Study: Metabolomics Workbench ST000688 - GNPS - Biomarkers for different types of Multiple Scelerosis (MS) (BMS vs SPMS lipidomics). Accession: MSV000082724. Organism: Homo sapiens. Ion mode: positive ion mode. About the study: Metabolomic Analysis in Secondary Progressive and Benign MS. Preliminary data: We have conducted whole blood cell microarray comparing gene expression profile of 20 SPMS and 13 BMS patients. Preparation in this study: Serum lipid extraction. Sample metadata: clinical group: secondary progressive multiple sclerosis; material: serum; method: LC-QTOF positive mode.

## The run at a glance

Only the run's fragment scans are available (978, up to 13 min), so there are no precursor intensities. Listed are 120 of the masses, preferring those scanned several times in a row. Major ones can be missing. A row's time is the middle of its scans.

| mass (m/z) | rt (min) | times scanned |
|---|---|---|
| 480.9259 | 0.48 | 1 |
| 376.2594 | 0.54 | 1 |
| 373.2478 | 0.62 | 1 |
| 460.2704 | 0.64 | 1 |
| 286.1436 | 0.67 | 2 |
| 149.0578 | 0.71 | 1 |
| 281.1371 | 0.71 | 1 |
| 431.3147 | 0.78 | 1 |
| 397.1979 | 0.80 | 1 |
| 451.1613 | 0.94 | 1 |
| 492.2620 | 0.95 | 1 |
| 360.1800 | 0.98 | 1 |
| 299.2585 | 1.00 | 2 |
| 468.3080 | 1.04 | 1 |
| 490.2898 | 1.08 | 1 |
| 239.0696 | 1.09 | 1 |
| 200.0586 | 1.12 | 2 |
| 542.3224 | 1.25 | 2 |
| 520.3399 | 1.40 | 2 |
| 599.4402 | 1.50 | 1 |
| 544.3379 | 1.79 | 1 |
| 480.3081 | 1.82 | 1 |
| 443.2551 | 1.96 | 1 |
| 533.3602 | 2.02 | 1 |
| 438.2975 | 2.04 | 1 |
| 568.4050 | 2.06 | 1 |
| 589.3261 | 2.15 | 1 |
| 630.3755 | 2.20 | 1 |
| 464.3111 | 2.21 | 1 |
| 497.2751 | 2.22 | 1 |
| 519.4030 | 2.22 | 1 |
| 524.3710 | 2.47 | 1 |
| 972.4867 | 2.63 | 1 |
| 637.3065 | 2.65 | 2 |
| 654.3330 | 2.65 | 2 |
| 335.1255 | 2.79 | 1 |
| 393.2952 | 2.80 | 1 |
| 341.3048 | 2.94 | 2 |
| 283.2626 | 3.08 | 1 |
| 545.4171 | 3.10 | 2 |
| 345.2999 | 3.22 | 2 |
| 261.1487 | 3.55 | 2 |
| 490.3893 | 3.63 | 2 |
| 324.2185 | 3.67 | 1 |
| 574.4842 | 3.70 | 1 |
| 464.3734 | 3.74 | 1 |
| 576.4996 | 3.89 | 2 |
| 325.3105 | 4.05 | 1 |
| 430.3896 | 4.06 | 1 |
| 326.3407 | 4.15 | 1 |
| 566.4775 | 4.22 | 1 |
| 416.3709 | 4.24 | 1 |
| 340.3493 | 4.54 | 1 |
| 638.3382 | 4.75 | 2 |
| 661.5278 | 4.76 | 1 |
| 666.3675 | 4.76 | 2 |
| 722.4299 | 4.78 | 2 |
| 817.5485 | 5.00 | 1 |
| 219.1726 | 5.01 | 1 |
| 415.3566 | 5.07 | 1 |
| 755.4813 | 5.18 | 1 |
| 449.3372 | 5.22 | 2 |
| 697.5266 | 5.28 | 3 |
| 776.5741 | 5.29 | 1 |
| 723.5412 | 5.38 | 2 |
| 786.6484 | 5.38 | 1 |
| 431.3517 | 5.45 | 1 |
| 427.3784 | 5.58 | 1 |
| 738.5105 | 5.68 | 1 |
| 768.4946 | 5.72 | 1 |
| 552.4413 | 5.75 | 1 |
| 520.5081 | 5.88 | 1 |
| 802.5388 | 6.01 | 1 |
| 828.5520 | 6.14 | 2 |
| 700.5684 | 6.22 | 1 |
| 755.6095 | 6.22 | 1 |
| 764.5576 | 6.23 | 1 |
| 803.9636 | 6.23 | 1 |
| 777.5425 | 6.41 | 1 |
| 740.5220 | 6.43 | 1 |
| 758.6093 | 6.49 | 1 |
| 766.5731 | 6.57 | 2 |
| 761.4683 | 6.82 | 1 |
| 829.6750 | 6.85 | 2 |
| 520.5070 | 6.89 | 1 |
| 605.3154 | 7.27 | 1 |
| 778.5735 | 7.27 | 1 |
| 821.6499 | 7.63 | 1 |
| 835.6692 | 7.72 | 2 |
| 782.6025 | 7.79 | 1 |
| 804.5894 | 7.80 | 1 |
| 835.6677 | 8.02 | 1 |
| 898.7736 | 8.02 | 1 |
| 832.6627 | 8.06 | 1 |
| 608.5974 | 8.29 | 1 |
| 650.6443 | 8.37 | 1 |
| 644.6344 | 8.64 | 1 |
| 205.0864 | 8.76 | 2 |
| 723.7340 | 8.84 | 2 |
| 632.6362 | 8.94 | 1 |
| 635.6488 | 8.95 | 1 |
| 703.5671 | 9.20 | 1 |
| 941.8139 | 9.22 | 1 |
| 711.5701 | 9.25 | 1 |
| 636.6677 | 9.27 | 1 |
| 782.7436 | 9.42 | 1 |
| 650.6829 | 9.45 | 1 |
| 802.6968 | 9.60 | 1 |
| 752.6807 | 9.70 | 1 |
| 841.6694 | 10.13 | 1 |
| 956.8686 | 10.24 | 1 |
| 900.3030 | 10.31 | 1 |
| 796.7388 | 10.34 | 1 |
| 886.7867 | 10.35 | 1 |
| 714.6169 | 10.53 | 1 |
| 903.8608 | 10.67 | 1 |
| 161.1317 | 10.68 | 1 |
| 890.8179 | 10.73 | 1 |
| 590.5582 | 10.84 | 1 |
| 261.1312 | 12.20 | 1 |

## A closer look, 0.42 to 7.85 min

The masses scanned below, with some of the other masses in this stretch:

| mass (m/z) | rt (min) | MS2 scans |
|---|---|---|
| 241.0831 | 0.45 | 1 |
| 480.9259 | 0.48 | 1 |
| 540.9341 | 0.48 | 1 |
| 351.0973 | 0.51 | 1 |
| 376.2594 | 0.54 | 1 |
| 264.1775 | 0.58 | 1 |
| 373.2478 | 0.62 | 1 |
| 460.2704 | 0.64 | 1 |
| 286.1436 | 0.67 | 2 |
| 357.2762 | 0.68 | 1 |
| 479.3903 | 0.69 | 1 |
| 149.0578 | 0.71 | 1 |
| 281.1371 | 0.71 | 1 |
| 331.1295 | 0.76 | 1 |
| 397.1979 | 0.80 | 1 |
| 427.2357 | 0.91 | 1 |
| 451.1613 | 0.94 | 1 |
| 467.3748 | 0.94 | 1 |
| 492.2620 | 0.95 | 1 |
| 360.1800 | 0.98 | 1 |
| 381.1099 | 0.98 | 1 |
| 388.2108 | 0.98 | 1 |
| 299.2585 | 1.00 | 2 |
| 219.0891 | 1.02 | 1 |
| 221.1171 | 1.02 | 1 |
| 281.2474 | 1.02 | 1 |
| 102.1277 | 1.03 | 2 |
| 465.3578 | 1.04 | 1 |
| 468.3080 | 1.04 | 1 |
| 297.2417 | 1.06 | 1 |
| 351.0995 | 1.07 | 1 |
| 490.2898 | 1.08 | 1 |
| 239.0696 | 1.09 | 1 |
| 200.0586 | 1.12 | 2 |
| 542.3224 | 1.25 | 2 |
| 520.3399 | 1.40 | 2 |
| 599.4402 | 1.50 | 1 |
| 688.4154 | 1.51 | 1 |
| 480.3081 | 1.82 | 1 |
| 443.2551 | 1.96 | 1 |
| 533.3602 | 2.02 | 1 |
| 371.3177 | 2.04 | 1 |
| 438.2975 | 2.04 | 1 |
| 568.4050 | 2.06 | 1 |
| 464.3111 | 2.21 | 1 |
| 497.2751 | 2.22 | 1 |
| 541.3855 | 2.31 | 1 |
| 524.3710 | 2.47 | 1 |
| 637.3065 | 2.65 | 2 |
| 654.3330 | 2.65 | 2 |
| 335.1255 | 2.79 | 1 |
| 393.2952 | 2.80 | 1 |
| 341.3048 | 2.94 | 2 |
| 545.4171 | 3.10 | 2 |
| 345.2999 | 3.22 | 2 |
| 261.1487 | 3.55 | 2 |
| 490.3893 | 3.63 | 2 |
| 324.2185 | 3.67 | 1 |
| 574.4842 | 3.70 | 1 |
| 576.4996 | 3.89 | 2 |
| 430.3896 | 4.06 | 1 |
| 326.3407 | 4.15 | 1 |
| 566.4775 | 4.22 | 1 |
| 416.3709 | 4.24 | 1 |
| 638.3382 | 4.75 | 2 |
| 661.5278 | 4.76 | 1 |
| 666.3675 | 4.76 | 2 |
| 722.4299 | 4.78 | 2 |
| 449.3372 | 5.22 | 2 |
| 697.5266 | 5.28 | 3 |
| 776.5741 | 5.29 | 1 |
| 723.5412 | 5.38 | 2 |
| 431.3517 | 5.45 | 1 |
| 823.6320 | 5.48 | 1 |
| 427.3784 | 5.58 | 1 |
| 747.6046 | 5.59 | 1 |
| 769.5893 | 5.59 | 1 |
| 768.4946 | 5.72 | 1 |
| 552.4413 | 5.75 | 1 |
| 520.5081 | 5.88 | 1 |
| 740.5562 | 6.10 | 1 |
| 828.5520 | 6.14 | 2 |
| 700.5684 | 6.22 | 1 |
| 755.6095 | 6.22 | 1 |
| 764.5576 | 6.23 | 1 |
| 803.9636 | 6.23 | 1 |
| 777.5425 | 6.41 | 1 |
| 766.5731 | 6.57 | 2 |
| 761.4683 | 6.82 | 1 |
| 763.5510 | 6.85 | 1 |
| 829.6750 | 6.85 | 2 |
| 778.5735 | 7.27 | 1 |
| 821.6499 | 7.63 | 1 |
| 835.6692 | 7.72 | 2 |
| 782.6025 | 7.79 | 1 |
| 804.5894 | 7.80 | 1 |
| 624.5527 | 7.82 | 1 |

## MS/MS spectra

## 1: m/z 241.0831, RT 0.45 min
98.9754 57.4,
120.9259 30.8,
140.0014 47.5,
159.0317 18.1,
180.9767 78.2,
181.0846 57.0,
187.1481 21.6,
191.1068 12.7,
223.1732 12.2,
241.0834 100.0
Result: Not annotated.

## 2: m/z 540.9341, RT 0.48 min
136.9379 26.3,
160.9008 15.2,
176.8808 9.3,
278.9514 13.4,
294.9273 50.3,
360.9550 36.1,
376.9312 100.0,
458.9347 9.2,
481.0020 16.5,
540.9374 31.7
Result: Reads as inorganic or metal-containing ion.

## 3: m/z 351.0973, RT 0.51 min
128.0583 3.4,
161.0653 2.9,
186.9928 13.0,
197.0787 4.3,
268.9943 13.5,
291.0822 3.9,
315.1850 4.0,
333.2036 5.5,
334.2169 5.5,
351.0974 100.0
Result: No annotation.

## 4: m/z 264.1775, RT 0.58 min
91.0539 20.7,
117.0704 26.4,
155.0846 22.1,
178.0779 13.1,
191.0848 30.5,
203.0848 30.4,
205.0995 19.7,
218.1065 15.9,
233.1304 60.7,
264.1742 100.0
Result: Fragments with one fitting formula: 117.0704 C9H9+, 91.0539 C7H7+.

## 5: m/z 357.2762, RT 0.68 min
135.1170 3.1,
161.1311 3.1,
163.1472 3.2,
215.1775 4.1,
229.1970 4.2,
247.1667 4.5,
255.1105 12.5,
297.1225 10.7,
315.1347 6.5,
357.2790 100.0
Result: Fragments with one fitting formula: 163.1472 C12H19+, 135.1170 C10H15+.

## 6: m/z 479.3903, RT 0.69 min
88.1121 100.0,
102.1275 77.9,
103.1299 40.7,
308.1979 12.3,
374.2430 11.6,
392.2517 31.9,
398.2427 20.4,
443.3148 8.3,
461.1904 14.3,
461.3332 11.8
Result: Fragments with one fitting formula: 102.1275 C6H16N+, 88.1121 C5H14N+.

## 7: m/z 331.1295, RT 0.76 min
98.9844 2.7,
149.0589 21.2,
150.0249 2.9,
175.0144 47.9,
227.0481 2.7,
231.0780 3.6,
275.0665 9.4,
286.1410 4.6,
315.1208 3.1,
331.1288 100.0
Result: Formula candidates: C15H24O6P+ 0.24. Losses from the precursor: C4H8 to 275.0665.

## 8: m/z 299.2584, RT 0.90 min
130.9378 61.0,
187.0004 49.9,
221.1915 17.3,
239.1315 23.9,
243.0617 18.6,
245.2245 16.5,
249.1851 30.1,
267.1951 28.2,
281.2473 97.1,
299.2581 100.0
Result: Ion formula C18H35O3+; adduct and structure open.

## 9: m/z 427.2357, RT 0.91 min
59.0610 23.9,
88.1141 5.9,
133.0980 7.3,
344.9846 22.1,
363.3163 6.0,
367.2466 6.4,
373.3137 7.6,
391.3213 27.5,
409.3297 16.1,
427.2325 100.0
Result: Fragments with one fitting formula: 59.0610 C2H7N2+.

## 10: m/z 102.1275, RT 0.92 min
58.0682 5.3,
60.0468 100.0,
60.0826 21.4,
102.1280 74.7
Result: Ion formula probably C6H16N+.

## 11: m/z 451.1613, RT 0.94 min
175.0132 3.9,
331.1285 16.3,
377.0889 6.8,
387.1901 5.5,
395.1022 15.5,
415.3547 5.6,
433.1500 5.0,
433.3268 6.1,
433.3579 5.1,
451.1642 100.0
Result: Formula candidates: C21H28N2O7P+ 0.14. Losses from the precursor: H2O to 433.1500.

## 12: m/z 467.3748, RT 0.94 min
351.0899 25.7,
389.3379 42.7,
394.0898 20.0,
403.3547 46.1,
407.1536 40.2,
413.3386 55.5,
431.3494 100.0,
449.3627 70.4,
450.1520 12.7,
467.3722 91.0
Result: Ion formula probably C28H51O5+. This scan alone may not settle the call.

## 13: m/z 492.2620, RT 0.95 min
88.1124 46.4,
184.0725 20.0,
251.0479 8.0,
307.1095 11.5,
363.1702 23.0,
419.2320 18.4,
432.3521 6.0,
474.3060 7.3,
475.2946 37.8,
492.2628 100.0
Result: Fragments with one fitting formula: 88.1124 C5H14N+.

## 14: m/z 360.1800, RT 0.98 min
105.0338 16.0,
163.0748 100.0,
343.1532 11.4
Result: Tentatively Di(propylene glycol) dibenzoate, CC(COCC(C)OC(=O)c1ccccc1)OC(=O)c1ccccc1 or a related isomer (C20H22O5, [M+NH4]+).
Candidates for C20H22O5 [M+NH4]+, with the chance of each: 29% Di(propylene glycol) dibenzoate, CC(COCC(C)OC(=O)c1ccccc1)OC(=O)c1ccccc1; 10% 2-(2-benzoyloxypropoxy)propyl benzoate, CC(COC(=O)c1ccccc1)OCC(C)OC(=O)c1ccccc1; 8% 2-(1-benzoyloxypropan-2-yloxy)propyl benzoate, CC(COC(=O)c1ccccc1)OC(C)COC(=O)c1ccccc1; 7% 3-(3-benzoyloxypropoxy)propyl benzoate, O=C(OCCCOCCCOC(=O)c1ccccc1)c1ccccc1; 46% something else

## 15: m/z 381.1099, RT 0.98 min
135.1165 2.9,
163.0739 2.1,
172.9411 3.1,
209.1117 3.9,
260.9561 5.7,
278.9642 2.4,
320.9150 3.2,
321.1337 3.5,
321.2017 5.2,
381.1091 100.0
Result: Appears at about the same time as scan 14, and together they fit one molecule, C20H22O5, as [M+NH4]+ there and [M+K]+ here. So this ion is probably C20H22KO5+.

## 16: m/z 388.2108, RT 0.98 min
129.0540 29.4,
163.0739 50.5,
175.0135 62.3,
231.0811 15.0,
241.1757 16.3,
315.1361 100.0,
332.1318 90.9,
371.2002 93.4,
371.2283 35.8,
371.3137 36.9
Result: Unassigned.

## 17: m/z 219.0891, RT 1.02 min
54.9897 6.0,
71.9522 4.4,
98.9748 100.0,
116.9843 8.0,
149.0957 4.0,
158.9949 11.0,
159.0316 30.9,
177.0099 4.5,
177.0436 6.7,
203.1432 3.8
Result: Reads as metal adduct ion.

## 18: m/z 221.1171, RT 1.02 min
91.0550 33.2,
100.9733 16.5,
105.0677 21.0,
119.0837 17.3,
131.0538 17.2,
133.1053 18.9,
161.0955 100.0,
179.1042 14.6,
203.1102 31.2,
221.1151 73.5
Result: Ion formula C13H17O3+; adduct and structure open.

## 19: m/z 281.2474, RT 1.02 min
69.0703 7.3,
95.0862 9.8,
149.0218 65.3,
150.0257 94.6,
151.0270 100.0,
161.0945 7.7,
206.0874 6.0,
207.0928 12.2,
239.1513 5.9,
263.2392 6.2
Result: Ion formula probably C18H33O2+. Another ion of the same compound would help confirm this. Some main peaks are unassigned, so the spectrum may be mixed.

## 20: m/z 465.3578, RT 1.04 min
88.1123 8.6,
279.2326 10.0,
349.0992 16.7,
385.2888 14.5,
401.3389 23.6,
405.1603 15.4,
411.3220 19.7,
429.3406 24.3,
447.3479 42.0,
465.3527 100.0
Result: Ion formula C28H49O5+; adduct and structure open.

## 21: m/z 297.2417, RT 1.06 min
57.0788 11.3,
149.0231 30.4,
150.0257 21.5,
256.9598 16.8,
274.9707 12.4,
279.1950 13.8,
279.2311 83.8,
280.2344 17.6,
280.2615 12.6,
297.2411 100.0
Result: Ion formula C18H33O3+; adduct and structure open.

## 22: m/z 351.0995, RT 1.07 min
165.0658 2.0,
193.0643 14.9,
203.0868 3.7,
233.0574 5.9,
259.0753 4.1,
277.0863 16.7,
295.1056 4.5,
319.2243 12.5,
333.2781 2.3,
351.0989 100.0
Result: Ion formula C19H20KO4+; adduct and structure open. Another ion of the same compound would help confirm this.

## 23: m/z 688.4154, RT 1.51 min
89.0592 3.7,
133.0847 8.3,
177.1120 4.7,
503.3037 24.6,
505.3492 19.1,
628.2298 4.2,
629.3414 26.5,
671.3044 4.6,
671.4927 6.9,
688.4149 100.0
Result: A weak lead: PC 25:1;O2, C33H64NO10P, [M+Na]+.

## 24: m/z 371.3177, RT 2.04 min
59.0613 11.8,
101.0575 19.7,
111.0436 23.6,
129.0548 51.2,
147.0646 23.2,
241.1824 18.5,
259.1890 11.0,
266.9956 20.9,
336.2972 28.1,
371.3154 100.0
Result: Ion formula probably C22H43O4+. This spectrum alone may not be enough to confirm it.

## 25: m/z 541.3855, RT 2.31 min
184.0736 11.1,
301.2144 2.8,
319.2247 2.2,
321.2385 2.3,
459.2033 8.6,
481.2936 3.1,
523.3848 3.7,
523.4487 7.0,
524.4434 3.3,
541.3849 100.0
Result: No confident match or formula.

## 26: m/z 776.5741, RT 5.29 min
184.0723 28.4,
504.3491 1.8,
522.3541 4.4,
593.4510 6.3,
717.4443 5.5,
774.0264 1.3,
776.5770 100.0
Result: A weak lead: PC 34:1;O, C42H82NO9P, [M+H]+.

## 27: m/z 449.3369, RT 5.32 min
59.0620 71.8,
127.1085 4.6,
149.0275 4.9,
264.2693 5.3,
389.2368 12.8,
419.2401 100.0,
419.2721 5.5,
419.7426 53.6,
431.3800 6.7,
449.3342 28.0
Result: Ion formula probably C26H45N2O4+. This scan alone may not settle the call. Some main peaks are unassigned, so the spectrum may be mixed.

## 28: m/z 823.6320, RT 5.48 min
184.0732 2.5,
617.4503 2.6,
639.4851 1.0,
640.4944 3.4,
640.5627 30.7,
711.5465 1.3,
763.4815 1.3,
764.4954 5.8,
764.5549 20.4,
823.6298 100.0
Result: A weak lead: SM 40:2;O3, C45H89N2O7P, [M+Na]+.

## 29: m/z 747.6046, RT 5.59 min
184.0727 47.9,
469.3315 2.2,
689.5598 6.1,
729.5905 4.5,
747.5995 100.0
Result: A weak lead: SM 36:1;O3, C41H83N2O7P, [M+H]+. This scan alone may not settle the call.

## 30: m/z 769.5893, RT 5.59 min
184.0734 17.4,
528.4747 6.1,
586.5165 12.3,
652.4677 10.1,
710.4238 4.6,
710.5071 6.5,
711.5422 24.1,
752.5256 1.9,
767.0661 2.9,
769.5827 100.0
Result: Appears at about the same time as scan 29, and the two masses fit one molecule, C41H83N2O7P, as [M+H]+ there and [M+Na]+ here. Without that clue: A weak lead: SM 38:4;O3, C43H81N2O7P, [M+H]+.

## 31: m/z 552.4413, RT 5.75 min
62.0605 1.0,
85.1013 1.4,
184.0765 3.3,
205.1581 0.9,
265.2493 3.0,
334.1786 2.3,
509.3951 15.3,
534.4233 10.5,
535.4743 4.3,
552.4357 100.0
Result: Formula candidates: C29H63NO6P+ 0.13. Fragments with one fitting formula: 85.1013 C6H13+, 62.0605 C2H8NO+.

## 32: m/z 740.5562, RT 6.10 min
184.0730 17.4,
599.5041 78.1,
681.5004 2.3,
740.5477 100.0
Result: Formula candidates: C40H80NNaO7P+ 0.10.

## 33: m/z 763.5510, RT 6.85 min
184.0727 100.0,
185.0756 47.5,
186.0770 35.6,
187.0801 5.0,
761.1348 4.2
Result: Ion formula probably C44H77NO7P+. What was isolated is the M+1 isotope of that ion.

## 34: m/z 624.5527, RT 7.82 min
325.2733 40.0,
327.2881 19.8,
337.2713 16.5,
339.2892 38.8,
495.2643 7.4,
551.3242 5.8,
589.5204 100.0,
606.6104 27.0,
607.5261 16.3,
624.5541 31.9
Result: Lipid: DG 35:2 (C38H70O5, [M+NH4]+).

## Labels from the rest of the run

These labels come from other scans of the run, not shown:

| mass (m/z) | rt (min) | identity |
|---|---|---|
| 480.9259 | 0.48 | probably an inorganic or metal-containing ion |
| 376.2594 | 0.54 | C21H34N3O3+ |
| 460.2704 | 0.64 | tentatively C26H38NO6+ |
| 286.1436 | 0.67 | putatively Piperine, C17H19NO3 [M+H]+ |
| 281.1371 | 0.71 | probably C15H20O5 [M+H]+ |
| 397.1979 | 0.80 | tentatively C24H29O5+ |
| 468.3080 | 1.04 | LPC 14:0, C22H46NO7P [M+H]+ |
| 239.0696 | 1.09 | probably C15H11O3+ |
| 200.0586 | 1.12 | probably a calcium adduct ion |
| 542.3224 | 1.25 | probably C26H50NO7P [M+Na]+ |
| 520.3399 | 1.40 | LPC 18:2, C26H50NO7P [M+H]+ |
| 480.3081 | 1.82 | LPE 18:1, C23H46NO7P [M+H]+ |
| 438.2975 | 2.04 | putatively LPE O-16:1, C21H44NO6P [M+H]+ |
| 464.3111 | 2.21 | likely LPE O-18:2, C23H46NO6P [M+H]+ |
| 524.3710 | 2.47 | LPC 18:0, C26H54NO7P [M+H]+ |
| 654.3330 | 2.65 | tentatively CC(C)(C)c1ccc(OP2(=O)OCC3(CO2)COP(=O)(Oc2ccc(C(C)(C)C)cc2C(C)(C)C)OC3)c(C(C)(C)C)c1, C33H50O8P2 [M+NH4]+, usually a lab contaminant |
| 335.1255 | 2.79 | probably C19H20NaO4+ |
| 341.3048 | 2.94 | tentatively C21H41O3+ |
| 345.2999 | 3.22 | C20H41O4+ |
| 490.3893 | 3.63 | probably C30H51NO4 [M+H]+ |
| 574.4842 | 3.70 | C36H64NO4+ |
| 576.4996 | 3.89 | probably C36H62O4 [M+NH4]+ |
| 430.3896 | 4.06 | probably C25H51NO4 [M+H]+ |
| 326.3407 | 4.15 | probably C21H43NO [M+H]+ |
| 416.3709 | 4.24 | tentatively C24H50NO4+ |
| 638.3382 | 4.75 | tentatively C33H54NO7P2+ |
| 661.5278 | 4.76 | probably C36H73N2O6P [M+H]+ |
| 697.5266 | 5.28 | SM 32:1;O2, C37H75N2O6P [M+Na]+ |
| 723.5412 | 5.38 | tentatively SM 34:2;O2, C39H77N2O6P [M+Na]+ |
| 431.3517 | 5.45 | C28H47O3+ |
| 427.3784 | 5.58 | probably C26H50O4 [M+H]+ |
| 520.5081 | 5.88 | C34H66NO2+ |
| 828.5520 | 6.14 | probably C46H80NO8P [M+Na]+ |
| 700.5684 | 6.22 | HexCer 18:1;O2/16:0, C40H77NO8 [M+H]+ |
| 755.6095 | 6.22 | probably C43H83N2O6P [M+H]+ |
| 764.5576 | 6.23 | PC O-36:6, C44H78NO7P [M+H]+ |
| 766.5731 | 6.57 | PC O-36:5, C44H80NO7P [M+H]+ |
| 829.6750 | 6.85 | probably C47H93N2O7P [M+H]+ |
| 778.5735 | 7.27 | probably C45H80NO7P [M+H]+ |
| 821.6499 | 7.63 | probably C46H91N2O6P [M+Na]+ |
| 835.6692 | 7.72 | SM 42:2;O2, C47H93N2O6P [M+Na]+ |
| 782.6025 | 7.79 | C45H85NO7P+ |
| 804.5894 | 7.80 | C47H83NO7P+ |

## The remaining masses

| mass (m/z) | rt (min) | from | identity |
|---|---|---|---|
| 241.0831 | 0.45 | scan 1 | no label |
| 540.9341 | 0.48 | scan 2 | probably an inorganic or metal-containing ion |
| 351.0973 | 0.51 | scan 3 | no label |
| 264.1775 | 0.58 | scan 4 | no label |
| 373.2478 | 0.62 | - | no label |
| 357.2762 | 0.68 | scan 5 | no label |
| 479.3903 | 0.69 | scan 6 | no label |
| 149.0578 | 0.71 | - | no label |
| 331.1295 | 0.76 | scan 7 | no label |
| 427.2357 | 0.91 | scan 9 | no label |
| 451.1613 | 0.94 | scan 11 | no label |
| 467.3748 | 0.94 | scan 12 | tentatively C28H51O5+ |
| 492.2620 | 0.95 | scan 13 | no label |
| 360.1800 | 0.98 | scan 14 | tentatively Di(propylene glycol) dibenzoate or an isomer, C20H22O5 [M+NH4]+, usually a lab contaminant |
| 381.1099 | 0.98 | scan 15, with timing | probably [M+K]+ of the molecule that gives 360.1800 (tentatively Di(propylene glycol) dibenzoate or an isomer), usually a lab contaminant |
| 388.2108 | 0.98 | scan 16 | no label |
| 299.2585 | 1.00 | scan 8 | probably C18H35O3+ |
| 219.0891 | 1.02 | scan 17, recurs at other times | probably a metal adduct ion (perhaps background, or a peak's tail) |
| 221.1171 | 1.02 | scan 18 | probably C13H17O3+ |
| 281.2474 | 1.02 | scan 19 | tentatively C18H33O2+ (the spectrum may be mixed) |
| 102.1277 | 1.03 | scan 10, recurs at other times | tentatively C6H16N+ (perhaps background, or a peak's tail) |
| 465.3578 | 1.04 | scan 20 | probably C28H49O5+ |
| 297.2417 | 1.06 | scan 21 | probably C18H33O3+ |
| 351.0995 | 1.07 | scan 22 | probably C19H20KO4+ |
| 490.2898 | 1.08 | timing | probably [M+Na]+ of the molecule that gives 468.3080 (LPC 14:0) |
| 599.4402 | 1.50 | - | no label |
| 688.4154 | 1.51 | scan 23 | tentatively PC 25:1;O2, C33H64NO10P [M+Na]+ |
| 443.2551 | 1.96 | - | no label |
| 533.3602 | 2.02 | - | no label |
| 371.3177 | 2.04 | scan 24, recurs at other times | tentatively C22H43O4+ (perhaps background, or a peak's tail) |
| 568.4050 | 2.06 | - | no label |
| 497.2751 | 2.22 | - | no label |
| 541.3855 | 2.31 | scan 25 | no label |
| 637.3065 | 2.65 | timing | probably [M+H]+ of the molecule that gives 654.3330 (C33H50O8P2), usually a lab contaminant |
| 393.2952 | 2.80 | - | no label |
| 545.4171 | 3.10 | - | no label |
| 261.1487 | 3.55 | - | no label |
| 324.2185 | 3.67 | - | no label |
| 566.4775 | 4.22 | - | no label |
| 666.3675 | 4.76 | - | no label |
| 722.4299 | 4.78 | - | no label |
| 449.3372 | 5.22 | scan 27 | tentatively C26H45N2O4+ (the spectrum may be mixed) |
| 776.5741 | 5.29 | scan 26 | tentatively PC 34:1;O, C42H82NO9P [M+H]+ |
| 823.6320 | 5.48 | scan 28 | tentatively SM 40:2;O3, C45H89N2O7P [M+Na]+ |
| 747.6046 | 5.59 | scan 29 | tentatively SM 36:1;O3, C41H83N2O7P [M+H]+ |
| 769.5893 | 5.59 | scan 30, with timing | tentatively SM 38:4;O3, C43H81N2O7P [M+H]+, though it may just be [M+Na]+ of the molecule that gives 747.6046 (tentatively SM 36:1;O3) |
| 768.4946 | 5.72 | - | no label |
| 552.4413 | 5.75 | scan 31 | no label |
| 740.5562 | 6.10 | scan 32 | no label |
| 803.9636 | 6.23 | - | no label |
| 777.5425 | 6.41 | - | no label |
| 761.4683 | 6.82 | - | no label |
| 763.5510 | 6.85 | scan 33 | perhaps an isotope peak of C44H77NO7P+ |
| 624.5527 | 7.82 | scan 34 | DG 35:2, C38H70O5 [M+NH4]+ |

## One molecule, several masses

- At 0.98 min, 2 masses probably come from one molecule, tentatively Di(propylene glycol) dibenzoate or an isomer (C20H22O5), usually a lab contaminant: 360.1800 [M+NH4]+ and 381.1099 [M+K]+.
- At 1.04 min, 2 masses probably come from one molecule, LPC 14:0 (C22H46NO7P): 468.3080 [M+H]+ and 490.2898 [M+Na]+.
- At 2.65 min, 2 masses probably come from one molecule, tentatively CC(C)(C)c1ccc(OP2(=O)OCC3(CO2)COP(=O)(Oc2ccc(C(C)(C)C)cc2C(C)(C)C)OC3)c(C(C)(C)C)c1 (C33H50O8P2), usually a lab contaminant: 654.3330 [M+NH4]+ and 637.3065 [M+H]+.